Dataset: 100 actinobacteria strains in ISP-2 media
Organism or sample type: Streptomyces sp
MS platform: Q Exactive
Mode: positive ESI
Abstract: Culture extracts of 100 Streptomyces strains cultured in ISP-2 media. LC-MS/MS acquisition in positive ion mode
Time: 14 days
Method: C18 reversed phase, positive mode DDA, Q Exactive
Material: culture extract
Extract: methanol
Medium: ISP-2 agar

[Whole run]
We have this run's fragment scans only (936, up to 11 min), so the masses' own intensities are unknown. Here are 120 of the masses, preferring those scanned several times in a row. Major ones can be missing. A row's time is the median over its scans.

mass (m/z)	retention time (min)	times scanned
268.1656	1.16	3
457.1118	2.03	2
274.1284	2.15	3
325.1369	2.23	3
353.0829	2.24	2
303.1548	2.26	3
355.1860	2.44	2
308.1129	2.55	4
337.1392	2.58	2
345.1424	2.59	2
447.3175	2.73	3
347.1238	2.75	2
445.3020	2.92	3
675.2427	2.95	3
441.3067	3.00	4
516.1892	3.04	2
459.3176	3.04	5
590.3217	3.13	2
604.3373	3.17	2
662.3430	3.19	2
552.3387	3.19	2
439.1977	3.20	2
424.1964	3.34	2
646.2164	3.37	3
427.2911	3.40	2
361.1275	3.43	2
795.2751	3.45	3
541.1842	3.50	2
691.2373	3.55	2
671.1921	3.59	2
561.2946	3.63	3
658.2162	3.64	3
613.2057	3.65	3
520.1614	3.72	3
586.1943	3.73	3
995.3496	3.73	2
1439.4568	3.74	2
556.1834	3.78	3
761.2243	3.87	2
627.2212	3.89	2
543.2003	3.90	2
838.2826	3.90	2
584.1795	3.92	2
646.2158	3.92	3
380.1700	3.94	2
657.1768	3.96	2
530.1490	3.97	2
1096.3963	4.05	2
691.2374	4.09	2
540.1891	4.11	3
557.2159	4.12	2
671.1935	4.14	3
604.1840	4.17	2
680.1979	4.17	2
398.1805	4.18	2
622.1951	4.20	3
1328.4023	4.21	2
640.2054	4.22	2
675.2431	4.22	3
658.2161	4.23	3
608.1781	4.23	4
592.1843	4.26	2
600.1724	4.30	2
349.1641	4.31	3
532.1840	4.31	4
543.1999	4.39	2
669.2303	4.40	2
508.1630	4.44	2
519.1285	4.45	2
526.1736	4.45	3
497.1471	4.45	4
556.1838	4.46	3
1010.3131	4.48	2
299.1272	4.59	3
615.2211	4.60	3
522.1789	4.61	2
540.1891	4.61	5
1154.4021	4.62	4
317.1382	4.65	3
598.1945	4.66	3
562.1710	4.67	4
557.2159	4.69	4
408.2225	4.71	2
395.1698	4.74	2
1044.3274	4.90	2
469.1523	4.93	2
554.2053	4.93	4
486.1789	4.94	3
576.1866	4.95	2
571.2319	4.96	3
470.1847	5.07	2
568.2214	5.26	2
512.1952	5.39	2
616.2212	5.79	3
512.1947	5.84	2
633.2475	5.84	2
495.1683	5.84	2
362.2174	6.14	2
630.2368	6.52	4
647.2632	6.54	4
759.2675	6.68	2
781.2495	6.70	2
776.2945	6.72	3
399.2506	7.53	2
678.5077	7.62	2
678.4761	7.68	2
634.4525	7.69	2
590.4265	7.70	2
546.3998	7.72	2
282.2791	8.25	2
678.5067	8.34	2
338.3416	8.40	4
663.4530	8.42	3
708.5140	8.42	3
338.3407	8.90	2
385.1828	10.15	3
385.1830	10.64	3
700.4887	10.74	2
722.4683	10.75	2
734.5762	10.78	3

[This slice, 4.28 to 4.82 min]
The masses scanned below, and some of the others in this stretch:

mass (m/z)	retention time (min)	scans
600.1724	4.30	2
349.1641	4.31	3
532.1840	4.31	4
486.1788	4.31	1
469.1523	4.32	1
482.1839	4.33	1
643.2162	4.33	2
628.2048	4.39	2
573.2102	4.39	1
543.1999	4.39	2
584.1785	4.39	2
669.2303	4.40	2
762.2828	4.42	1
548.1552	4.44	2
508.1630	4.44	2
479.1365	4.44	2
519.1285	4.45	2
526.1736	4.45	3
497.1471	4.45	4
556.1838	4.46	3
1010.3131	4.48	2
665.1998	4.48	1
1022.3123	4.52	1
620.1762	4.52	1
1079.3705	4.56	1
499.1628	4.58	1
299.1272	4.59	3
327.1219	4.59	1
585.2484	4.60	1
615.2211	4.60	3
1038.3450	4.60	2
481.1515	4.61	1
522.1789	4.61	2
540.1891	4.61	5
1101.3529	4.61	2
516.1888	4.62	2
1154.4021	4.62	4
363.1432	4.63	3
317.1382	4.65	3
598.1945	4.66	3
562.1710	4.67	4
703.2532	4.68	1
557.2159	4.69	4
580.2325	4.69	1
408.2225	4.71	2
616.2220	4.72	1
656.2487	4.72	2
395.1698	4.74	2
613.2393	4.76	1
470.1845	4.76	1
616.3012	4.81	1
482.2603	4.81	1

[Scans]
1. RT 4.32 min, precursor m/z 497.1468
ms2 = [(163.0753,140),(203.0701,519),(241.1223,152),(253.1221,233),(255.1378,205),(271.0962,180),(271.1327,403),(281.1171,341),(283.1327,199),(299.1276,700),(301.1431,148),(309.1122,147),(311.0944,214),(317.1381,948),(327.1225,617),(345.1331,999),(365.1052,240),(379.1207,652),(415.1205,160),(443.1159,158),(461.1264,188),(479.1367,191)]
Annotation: C23H29O10S+; most likely C23H28O10S as [M+H]+. No structure assigned. (p = 0.83).
Fragment ions: 479.1367 C23H27O9S+ loss of H2O; 461.1264 C23H25O8S+ loss of 2 H2O; 443.1159 C23H23O7S+ loss of 3 H2O; 415.1205 C22H23O6S+; 379.1207 C19H23O6S+ loss of C4H6O4; 365.1052 C18H21O6S+ loss of C5H8O4; 327.1225 C19H19O5+ loss of C4H10O5S; 311.0944 C15H19O5S+ loss of C8H10O5; 309.1122 C19H17O4+; 301.1431 C18H21O4+ loss of C5H8O6S; 299.1276 C18H19O4+ loss of C5H10O6S; 283.1327 C18H19O3+; 281.1171 C18H17O3+; 271.1327 C17H19O3+; 271.0962 C16H15O4+; 255.1378 C17H19O2+; 253.1221 C17H17O2+; 241.1223 C16H17O2+; 203.0701 C12H11O3+; 163.0753 C10H11O2+

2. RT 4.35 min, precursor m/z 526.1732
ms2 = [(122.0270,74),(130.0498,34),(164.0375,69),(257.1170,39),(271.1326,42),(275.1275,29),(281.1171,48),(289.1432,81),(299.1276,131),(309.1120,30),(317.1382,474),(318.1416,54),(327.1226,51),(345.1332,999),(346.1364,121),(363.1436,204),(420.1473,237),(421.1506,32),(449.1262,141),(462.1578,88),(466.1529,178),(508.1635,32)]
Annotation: C24H32NO10S+; most likely C24H31NO10S as [M+H]+. No structure assigned. (p = 0.93). Class: Carboxylic acids and derivatives.
Fragment ions: 466.1529 C22H28NO8S+ loss of C2H4O2; 462.1578 C23H28NO7S+ loss of CH2O2 + H2O; 449.1262 C22H25O8S+ loss of C2H7NO2; 420.1473 C21H26NO6S+ loss of C3H6O4; 327.1226 C19H19O5+ loss of C5H13NO5S; 299.1276 C18H19O4+; 289.1432 C17H21O4+; 281.1171 C18H17O3+; 271.1326 C17H19O3+; 164.0375 C5H10NO3S+; 122.0270 C3H8NO2S+

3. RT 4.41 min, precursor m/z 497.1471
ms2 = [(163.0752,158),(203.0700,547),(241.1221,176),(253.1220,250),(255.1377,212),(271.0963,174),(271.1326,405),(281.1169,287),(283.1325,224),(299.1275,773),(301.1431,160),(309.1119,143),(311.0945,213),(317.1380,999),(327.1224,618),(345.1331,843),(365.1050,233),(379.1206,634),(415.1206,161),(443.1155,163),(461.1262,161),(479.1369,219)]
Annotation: C23H29O10S+; most likely C23H28O10S as [M+H]+. No structure assigned. (p = 0.83).
Fragment ions: 479.1369 C23H27O9S+ loss of H2O; 461.1262 C23H25O8S+ loss of 2 H2O; 443.1155 C23H23O7S+ loss of 3 H2O; 415.1206 C22H23O6S+; 379.1206 C19H23O6S+ loss of C4H6O4; 365.1050 C18H21O6S+ loss of C5H8O4; 327.1224 C19H19O5+ loss of C4H10O5S; 311.0945 C15H19O5S+ loss of C8H10O5; 309.1119 C19H17O4+; 301.1431 C18H21O4+ loss of C5H8O6S; 299.1275 C18H19O4+ loss of C5H10O6S; 283.1325 C18H19O3+; 281.1169 C18H17O3+; 271.1326 C17H19O3+; 271.0963 C16H15O4+; 255.1377 C17H19O2+; 253.1220 C17H17O2+; 241.1221 C16H17O2+; 203.0700 C12H11O3+; 163.0752 C10H11O2+

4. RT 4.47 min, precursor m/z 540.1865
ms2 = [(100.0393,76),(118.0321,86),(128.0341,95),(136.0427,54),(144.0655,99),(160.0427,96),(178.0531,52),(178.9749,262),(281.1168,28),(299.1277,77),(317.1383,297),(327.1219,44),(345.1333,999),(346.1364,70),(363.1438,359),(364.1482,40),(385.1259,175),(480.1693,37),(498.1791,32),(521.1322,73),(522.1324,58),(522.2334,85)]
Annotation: Best ion formula, uncertain: C25H34NO10S+. (p = 0.90).
Fragment ions: 299.1277 C18H19O4+; 178.0531 C6H12NO3S+; 160.0427 C6H10NO2S+; 144.0655 C6H10NO3+; 136.0427 C4H10NO2S+; 128.0341 C5H6NO3+; 118.0321 C4H8NOS+; 100.0393 C4H6NO2+

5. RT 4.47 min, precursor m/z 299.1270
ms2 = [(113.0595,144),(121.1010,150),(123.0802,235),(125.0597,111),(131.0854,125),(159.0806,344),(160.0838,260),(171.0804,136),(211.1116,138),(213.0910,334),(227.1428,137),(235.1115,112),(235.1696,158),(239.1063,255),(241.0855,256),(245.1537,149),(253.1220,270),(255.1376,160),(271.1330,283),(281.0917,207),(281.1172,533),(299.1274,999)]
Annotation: The ion is C18H19O4+. (p = 0.98).
Ranked candidates: Lentinellic acid, CC1(C)CC2C3OC(=O)C(C(=O)O)=CC3=C3C(=O)CC3(C)C2C1 as [M+H-H2O]+, p=0.13; CC1(C)OC(=O)C=C1C1=C(c2ccccc2)C(C)(C)OC1=O as [M+H]+, p=0.05; something else, p=0.82
Fragment ions: 299.1274 C18H19O4+ (precursor); 281.1172 C18H17O3+ loss of H2O; 271.1330 C17H19O3+ loss of CO; 255.1376 C17H19O2+ loss of CO2; 253.1220 C17H17O2+ loss of CH2O2; 241.0855 C15H13O3+ loss of C3H6O; 239.1063 C16H15O2+ loss of C2H4O2; 235.1115 C17H15O+ loss of CH2O2 + H2O; 227.1428 C16H19O+ loss of C2O3; 213.0910 C14H13O2+ loss of C4H6O2; 211.1116 C15H15O+ loss of C3H4O3; 171.0804 C12H11O+ loss of C6H8O3; 159.0806 C11H11O+ loss of C7H8O3; 131.0854 C10H11+ loss of C8H8O4; 125.0597 C7H9O2+ loss of C11H10O2; 123.0802 C8H11O+ loss of C10H8O3; 121.1010 C9H13+ loss of C9H6O4; 113.0595 C6H9O2+ loss of C12H10O2

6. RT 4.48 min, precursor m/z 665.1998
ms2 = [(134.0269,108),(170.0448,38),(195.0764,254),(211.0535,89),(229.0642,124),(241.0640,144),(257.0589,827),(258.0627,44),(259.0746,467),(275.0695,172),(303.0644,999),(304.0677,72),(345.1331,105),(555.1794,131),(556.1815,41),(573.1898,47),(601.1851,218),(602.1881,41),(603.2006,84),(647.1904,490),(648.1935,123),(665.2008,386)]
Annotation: Precursor loses H2O to 647.1904, CH2O2 + H2O to 601.1851. Ranked ion formulas (unconfirmed): C33H33N2O13+, score 0.32. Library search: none.

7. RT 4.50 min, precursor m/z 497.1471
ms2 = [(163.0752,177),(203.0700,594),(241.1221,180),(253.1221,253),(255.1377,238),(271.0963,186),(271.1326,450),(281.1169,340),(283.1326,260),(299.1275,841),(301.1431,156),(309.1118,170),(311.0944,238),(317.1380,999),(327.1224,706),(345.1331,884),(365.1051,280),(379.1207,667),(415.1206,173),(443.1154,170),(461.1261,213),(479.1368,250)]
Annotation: C23H29O10S+; most likely C23H28O10S as [M+H]+. No structure assigned. (p = 0.83).
Fragment ions: 479.1368 C23H27O9S+ loss of H2O; 461.1261 C23H25O8S+ loss of 2 H2O; 443.1154 C23H23O7S+ loss of 3 H2O; 415.1206 C22H23O6S+; 379.1207 C19H23O6S+ loss of C4H6O4; 365.1051 C18H21O6S+ loss of C5H8O4; 327.1224 C19H19O5+ loss of C4H10O5S; 311.0944 C15H19O5S+ loss of C8H10O5; 309.1118 C19H17O4+; 301.1431 C18H21O4+ loss of C5H8O6S; 299.1275 C18H19O4+ loss of C5H10O6S; 283.1326 C18H19O3+; 281.1169 C18H17O3+; 271.1326 C17H19O3+; 271.0963 C16H15O4+; 255.1377 C17H19O2+; 253.1221 C17H17O2+; 241.1221 C16H17O2+; 203.0700 C12H11O3+; 163.0752 C10H11O2+

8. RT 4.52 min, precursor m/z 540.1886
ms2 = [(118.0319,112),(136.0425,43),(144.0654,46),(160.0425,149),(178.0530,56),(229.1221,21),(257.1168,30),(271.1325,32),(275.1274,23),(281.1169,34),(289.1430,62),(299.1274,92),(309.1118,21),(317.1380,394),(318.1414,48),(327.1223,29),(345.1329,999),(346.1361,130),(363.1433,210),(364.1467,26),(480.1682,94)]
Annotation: C25H34NO10S+; most likely C25H33NO10S as [M+H]+. No structure assigned. (p = 0.70).
Fragment ions: 480.1682 C23H30NO8S+ loss of C2H4O2; 299.1274 C18H19O4+; 289.1430 C17H21O4+; 178.0530 C6H12NO3S+; 160.0425 C6H10NO2S+; 144.0654 C6H10NO3+; 136.0425 C4H10NO2S+; 118.0319 C4H8NOS+

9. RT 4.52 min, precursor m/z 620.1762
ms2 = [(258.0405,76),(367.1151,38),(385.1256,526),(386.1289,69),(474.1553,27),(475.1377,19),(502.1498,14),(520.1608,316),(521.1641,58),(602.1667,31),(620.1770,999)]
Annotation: Ranked ion formulas (unconfirmed): C30H31NNaO12+, score 0.15. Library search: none.

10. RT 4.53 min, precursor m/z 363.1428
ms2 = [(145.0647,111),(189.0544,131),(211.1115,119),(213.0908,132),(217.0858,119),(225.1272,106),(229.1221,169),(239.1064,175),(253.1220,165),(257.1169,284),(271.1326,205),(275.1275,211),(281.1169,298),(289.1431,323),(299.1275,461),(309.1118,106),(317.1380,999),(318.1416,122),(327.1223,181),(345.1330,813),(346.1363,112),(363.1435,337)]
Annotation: The ion is C19H23O7+. (p = 1.00).
Fragment ions: 327.1223 C19H19O5+ loss of 2 H2O; 309.1118 C19H17O4+ loss of 3 H2O; 299.1275 C18H19O4+ loss of CH2O2 + H2O; 289.1431 C17H21O4+ loss of C2H2O3; 281.1169 C18H17O3+; 275.1275 C16H19O4+ loss of C3H4O3; 271.1326 C17H19O3+ loss of C2H4O4; 257.1169 C16H17O3+ loss of C3H6O4; 253.1220 C17H17O2+ loss of C2H6O5; 239.1064 C16H15O2+ loss of C3H8O5; 229.1221 C15H17O2+ loss of C4H6O5; 225.1272 C16H17O+ loss of C3H6O6; 217.0858 C13H13O3+ loss of C6H10O4; 213.0908 C14H13O2+ loss of C5H10O5; 211.1115 C15H15O+ loss of C4H8O6; 189.0544 C11H9O3+ loss of C8H14O4; 145.0647 C10H9O+

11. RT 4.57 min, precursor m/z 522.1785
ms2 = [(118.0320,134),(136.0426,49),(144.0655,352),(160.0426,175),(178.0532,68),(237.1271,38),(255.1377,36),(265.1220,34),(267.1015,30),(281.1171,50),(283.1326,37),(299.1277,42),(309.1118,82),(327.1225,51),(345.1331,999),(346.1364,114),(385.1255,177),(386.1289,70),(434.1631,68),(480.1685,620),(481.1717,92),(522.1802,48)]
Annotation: Best ion formula, uncertain: C25H32NO9S+. This ion alone may not settle the call. (p = 0.85).
Fragment ions: 522.1802 C25H32NO9S+ (precursor); 480.1685 C23H30NO8S+ loss of C2H2O; 434.1631 C22H28NO6S+ loss of C3H4O3; 327.1225 C19H19O5+ loss of C6H13NO4S; 309.1118 C19H17O4+; 299.1277 C18H19O4+; 281.1171 C18H17O3+; 178.0532 C6H12NO3S+; 160.0426 C6H10NO2S+; 144.0655 C6H10NO3+; 136.0426 C4H10NO2S+; 118.0320 C4H8NOS+

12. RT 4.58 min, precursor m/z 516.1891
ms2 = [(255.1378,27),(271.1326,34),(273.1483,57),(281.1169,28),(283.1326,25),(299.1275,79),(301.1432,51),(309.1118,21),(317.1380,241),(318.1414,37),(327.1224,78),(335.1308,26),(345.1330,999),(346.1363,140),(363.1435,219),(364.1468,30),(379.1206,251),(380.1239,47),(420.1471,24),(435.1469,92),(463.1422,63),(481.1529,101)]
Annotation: The ion is C23H34NO10S+. This ion alone may not settle the call. (p = 0.95).
Fragment ions: 481.1529 C23H29O9S+ loss of H2O + NH3; 463.1422 C23H27O8S+ loss of 2 H2O + NH3; 435.1469 C22H27O7S+; 379.1206 C19H23O6S+ loss of C4H11NO4; 301.1432 C18H21O4+; 299.1275 C18H19O4+; 273.1483 C17H21O3+

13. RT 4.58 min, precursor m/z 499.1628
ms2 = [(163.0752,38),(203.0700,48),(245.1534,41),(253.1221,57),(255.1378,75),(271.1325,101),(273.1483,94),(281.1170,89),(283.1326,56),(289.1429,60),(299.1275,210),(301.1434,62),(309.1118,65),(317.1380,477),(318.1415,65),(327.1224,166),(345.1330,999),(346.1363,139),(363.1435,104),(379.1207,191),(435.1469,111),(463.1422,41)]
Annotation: C23H31O10S+; most likely C23H30O10S as [M+H]+. No structure assigned. (p = 0.90).
Fragment ions: 463.1422 C23H27O8S+ loss of 2 H2O; 435.1469 C22H27O7S+ loss of CH2O2 + H2O; 379.1207 C19H23O6S+ loss of C4H8O4; 327.1224 C19H19O5+; 301.1434 C18H21O4+ loss of C5H10O6S; 299.1275 C18H19O4+; 289.1429 C17H21O4+; 283.1326 C18H19O3+; 281.1170 C18H17O3+; 273.1483 C17H21O3+; 271.1325 C17H19O3+; 255.1378 C17H19O2+; 253.1221 C17H17O2+; 245.1534 C16H21O2+; 203.0700 C12H11O3+

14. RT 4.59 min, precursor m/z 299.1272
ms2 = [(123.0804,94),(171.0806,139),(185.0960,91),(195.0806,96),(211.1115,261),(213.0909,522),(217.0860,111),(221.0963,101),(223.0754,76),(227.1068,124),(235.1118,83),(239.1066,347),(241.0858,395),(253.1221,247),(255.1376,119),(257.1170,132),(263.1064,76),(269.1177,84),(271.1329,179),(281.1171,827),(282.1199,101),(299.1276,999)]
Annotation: The ion is C18H19O4+. (p = 0.99).
Fragment ions: 299.1276 C18H19O4+ (precursor); 281.1171 C18H17O3+ loss of H2O; 271.1329 C17H19O3+ loss of CO; 269.1177 C17H17O3+ loss of CH2O; 263.1064 C18H15O2+ loss of 2 H2O; 257.1170 C16H17O3+ loss of C2H2O; 255.1376 C17H19O2+ loss of CO2; 253.1221 C17H17O2+ loss of CH2O2; 241.0858 C15H13O3+ loss of C3H6O; 239.1066 C16H15O2+ loss of C2H4O2; 235.1118 C17H15O+ loss of CH2O2 + H2O; 227.1068 C15H15O2+ loss of C3H4O2; 223.0754 C15H11O2+ loss of C3H8O2; 221.0963 C16H13O+ loss of C2H6O3; 217.0860 C13H13O3+ loss of C5H6O; 213.0909 C14H13O2+ loss of C4H6O2; 211.1115 C15H15O+ loss of C3H4O3; 195.0806 C14H11O+ loss of C4H8O3; 185.0960 C13H13O+ loss of C5H6O3; 171.0806 C12H11O+ loss of C6H8O3; 123.0804 C8H11O+ loss of C10H8O3

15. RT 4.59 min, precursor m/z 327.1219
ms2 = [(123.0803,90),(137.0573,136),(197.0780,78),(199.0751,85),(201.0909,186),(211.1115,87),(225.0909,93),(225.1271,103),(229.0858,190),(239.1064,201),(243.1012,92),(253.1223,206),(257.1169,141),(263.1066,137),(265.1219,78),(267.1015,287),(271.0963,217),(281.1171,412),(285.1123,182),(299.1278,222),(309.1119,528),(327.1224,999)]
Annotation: The ion is C19H19O5+. (p = 1.00).
Fragment ions: 327.1224 C19H19O5+ (precursor); 309.1119 C19H17O4+ loss of H2O; 299.1278 C18H19O4+ loss of CO; 285.1123 C17H17O4+ loss of C2H2O; 281.1171 C18H17O3+ loss of CH2O2; 271.0963 C16H15O4+ loss of C3H4O; 267.1015 C17H15O3+ loss of C2H4O2; 265.1219 C18H17O2+ loss of CH2O3; 263.1066 C18H15O2+ loss of CH2O2 + H2O; 257.1169 C16H17O3+ loss of C3H2O2; 253.1223 C17H17O2+ loss of C2H2O3; 243.1012 C15H15O3+ loss of C4H4O2; 239.1064 C16H15O2+ loss of C3H4O3; 229.0858 C14H13O3+ loss of C5H6O2; 225.1271 C16H17O+ loss of C3H2O4; 225.0909 C15H13O2+ loss of C4H6O3; 211.1115 C15H15O+ loss of C4H4O4; 201.0909 C13H13O2+ loss of C6H6O3; 199.0751 C13H11O2+ loss of C6H8O3; 123.0803 C8H11O+

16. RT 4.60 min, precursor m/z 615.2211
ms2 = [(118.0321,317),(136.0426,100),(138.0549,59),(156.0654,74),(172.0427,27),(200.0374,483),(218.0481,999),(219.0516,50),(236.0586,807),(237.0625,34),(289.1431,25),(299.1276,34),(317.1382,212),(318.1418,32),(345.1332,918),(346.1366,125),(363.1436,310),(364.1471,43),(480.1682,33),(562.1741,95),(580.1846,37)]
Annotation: Ranked ion formulas (unconfirmed): C27H39N2O12S+, score 0.14. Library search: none.

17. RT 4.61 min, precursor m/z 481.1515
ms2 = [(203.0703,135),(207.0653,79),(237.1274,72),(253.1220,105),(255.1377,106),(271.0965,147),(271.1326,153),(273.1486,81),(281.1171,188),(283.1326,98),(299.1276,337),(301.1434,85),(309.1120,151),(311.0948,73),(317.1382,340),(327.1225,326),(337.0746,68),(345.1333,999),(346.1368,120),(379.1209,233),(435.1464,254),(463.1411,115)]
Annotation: Comes out with scan 13, and the two masses fit one molecule, C23H30O10S, as [M+H]+ there and [M+H-H2O]+ here. So this ion is probably C23H29O9S+.
Fragment ions: 463.1411 C23H27O8S+ loss of H2O; 435.1464 C22H27O7S+ loss of CH2O2; 379.1209 C19H23O6S+ loss of C4H6O3; 337.0746 C16H17O6S+ loss of C7H12O3; 327.1225 C19H19O5+ loss of C4H10O4S; 311.0948 C15H19O5S+ loss of C8H10O4; 309.1120 C19H17O4+; 301.1434 C18H21O4+ loss of C5H8O5S; 299.1276 C18H19O4+ loss of C5H10O5S; 283.1326 C18H19O3+ loss of C5H10O6S; 281.1171 C18H17O3+; 273.1486 C17H21O3+; 271.1326 C17H19O3+; 271.0965 C16H15O4+; 255.1377 C17H19O2+; 253.1220 C17H17O2+; 237.1274 C17H17O+; 207.0653 C11H11O4+; 203.0703 C12H11O3+

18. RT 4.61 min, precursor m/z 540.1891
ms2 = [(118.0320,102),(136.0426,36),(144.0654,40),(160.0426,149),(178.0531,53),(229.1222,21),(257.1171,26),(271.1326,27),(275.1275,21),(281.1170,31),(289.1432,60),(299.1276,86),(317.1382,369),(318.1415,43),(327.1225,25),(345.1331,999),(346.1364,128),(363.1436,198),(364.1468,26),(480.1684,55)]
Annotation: C25H34NO10S+; most likely C25H33NO10S as [M+H]+. No structure assigned. (p = 0.70).
Fragment ions: 480.1684 C23H30NO8S+ loss of C2H4O2; 299.1276 C18H19O4+; 289.1432 C17H21O4+; 178.0531 C6H12NO3S+; 160.0426 C6H10NO2S+; 144.0654 C6H10NO3+; 118.0320 C4H8NOS+

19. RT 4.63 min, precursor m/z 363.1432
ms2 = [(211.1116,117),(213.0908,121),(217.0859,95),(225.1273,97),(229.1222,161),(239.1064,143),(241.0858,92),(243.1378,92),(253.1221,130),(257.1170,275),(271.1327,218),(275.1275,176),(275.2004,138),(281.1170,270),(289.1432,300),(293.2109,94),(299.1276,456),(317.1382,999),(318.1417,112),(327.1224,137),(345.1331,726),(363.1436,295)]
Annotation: The ion is C19H23O7+. (p = 1.00).
Fragment ions: 327.1224 C19H19O5+ loss of 2 H2O; 299.1276 C18H19O4+ loss of CH2O2 + H2O; 289.1432 C17H21O4+ loss of C2H2O3; 281.1170 C18H17O3+; 275.1275 C16H19O4+ loss of C3H4O3; 271.1327 C17H19O3+ loss of C2H4O4; 257.1170 C16H17O3+ loss of C3H6O4; 253.1221 C17H17O2+ loss of C2H6O5; 243.1378 C16H19O2+ loss of C3H4O5; 241.0858 C15H13O3+ loss of C4H10O4; 239.1064 C16H15O2+ loss of C3H8O5; 229.1222 C15H17O2+ loss of C4H6O5; 225.1273 C16H17O+ loss of C3H6O6; 217.0859 C13H13O3+ loss of C6H10O4; 213.0908 C14H13O2+ loss of C5H10O5; 211.1116 C15H15O+ loss of C4H8O6

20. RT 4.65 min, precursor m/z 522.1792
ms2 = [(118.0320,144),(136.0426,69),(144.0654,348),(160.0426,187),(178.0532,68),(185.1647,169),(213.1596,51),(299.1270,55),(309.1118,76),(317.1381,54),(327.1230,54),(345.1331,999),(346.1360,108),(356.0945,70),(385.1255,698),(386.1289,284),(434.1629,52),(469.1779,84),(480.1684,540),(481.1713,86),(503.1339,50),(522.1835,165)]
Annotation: Best ion formula, uncertain: C25H32NO9S+. This ion alone may not settle the call. (p = 0.87).
Fragment ions: 522.1835 C25H32NO9S+ (precursor); 480.1684 C23H30NO8S+ loss of C2H2O; 434.1629 C22H28NO6S+ loss of C3H4O3; 356.0945 C19H18NO4S+ loss of C6H14O5; 327.1230 C19H19O5+ loss of C6H13NO4S; 309.1118 C19H17O4+; 299.1270 C18H19O4+; 178.0532 C6H12NO3S+; 160.0426 C6H10NO2S+; 144.0654 C6H10NO3+; 136.0426 C4H10NO2S+; 118.0320 C4H8NOS+

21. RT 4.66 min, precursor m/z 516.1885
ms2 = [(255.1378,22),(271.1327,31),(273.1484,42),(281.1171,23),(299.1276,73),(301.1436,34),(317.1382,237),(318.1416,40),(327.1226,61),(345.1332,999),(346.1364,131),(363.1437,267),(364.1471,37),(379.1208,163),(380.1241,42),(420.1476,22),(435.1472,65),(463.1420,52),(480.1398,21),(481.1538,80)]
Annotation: Appears at about the same time as scan 13, and the two masses fit one molecule, C23H30O10S, as [M+H]+ there and [M+NH4]+ here. So this ion is probably C23H34NO10S+.
Fragment ions: 481.1538 C23H29O9S+ loss of H2O + NH3; 463.1420 C23H27O8S+ loss of 2 H2O + NH3; 435.1472 C22H27O7S+; 379.1208 C19H23O6S+ loss of C4H11NO4; 299.1276 C18H19O4+; 273.1484 C17H21O3+

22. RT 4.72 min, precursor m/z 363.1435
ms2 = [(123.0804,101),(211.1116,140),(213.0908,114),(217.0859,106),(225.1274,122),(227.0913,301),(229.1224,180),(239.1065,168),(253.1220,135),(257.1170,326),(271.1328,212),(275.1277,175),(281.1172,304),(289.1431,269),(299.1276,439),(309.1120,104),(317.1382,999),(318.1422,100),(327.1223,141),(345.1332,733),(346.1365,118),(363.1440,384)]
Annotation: The ion is C19H23O7+. (p = 1.00).
Fragment ions: 327.1223 C19H19O5+ loss of 2 H2O; 309.1120 C19H17O4+ loss of 3 H2O; 299.1276 C18H19O4+ loss of CH2O2 + H2O; 289.1431 C17H21O4+ loss of C2H2O3; 281.1172 C18H17O3+; 275.1277 C16H19O4+ loss of C3H4O3; 271.1328 C17H19O3+ loss of C2H4O4; 257.1170 C16H17O3+ loss of C3H6O4; 253.1220 C17H17O2+ loss of C2H6O5; 239.1065 C16H15O2+ loss of C3H8O5; 229.1224 C15H17O2+ loss of C4H6O5; 227.0913 C11H15O5+ loss of C8H8O2; 225.1274 C16H17O+ loss of C3H6O6; 217.0859 C13H13O3+ loss of C6H10O4; 213.0908 C14H13O2+ loss of C5H10O5; 211.1116 C15H15O+ loss of C4H8O6; 123.0804 C8H11O+

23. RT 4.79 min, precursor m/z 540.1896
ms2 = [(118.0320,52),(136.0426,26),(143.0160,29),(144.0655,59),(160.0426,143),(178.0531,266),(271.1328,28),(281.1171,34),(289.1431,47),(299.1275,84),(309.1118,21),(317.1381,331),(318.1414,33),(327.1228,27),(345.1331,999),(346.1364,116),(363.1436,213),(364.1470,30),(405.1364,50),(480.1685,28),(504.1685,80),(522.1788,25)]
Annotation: Best ion formula, uncertain: C25H34NO10S+. (p = 0.90).
Fragment ions: 504.1685 C25H30NO8S+ loss of 2 H2O; 405.1364 C21H25O6S+ loss of C4H9NO4; 299.1275 C18H19O4+; 289.1431 C17H21O4+; 178.0531 C6H12NO3S+; 160.0426 C6H10NO2S+; 144.0655 C6H10NO3+; 118.0320 C4H8NOS+

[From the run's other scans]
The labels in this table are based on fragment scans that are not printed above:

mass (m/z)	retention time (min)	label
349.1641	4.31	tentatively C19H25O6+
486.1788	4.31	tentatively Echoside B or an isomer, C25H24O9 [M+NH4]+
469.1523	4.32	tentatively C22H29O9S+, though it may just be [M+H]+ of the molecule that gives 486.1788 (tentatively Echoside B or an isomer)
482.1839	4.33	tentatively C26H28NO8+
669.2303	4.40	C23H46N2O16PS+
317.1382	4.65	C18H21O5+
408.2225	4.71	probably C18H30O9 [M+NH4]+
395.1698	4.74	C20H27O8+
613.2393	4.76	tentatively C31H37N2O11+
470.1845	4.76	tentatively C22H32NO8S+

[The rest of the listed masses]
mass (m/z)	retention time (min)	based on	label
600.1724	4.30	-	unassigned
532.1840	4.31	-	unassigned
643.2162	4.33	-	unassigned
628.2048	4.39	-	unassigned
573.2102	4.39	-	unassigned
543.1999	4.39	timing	probably [M+NH4]+ of the molecule that gives 526.1736 (C24H31NO10S)
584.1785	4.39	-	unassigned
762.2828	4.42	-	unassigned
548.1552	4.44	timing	probably [M+Na]+ of the molecule that gives 526.1736 (C24H31NO10S)
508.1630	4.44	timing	probably [M+H-H2O]+ of the molecule that gives 526.1736 (C24H31NO10S)
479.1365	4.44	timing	probably [M+H-H2O]+ of the molecule that gives 497.1471 (C23H28O10S)
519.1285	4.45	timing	probably [M+Na]+ of the molecule that gives 497.1471 (C23H28O10S)
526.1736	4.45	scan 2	probably C24H31NO10S [M+H]+
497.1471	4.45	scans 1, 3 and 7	probably C23H28O10S [M+H]+
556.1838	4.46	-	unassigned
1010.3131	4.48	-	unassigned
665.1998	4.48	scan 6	unassigned
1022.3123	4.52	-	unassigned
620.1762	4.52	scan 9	unassigned
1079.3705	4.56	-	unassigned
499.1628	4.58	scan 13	probably C23H30O10S [M+H]+
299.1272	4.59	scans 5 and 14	C18H19O4+
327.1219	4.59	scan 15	C19H19O5+
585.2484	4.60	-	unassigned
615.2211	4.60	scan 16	unassigned
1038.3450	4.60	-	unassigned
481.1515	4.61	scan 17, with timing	probably [M+H-H2O]+ of the molecule that gives 499.1628 (C23H30O10S)
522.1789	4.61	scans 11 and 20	tentatively C25H32NO9S+
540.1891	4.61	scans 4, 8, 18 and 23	probably C25H33NO10S [M+H]+
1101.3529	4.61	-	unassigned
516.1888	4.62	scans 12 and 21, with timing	probably [M+NH4]+ of the molecule that gives 499.1628 (C23H30O10S)
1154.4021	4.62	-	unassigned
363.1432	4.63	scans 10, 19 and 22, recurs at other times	C19H23O7+ (perhaps background, or a peak's tail)
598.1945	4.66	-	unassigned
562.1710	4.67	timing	probably [M+Na]+ of the molecule that gives 540.1891 (C25H33NO10S)
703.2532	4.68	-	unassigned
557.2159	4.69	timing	probably [M+NH4]+ of the molecule that gives 540.1891 (C25H33NO10S)
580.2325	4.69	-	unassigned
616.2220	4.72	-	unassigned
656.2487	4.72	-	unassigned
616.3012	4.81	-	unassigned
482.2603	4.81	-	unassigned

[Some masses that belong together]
- At 4.45 min, 4 masses probably come from one molecule, C24H31NO10S: 526.1736 [M+H]+, 548.1552 [M+Na]+, 543.1999 [M+NH4]+ and 508.1630 [M+H-H2O]+.
- At 4.45 min, 3 masses probably come from one molecule, C23H28O10S: 497.1471 [M+H]+, 519.1285 [M+Na]+ and 479.1365 [M+H-H2O]+.
- At 4.58 min, 3 masses probably come from one molecule, C23H30O10S: 499.1628 [M+H]+, 516.1888 [M+NH4]+ and 481.1515 [M+H-H2O]+.
- At 4.61 min, 3 masses probably come from one molecule, C25H33NO10S: 540.1891 [M+H]+, 562.1710 [M+Na]+ and 557.2159 [M+NH4]+.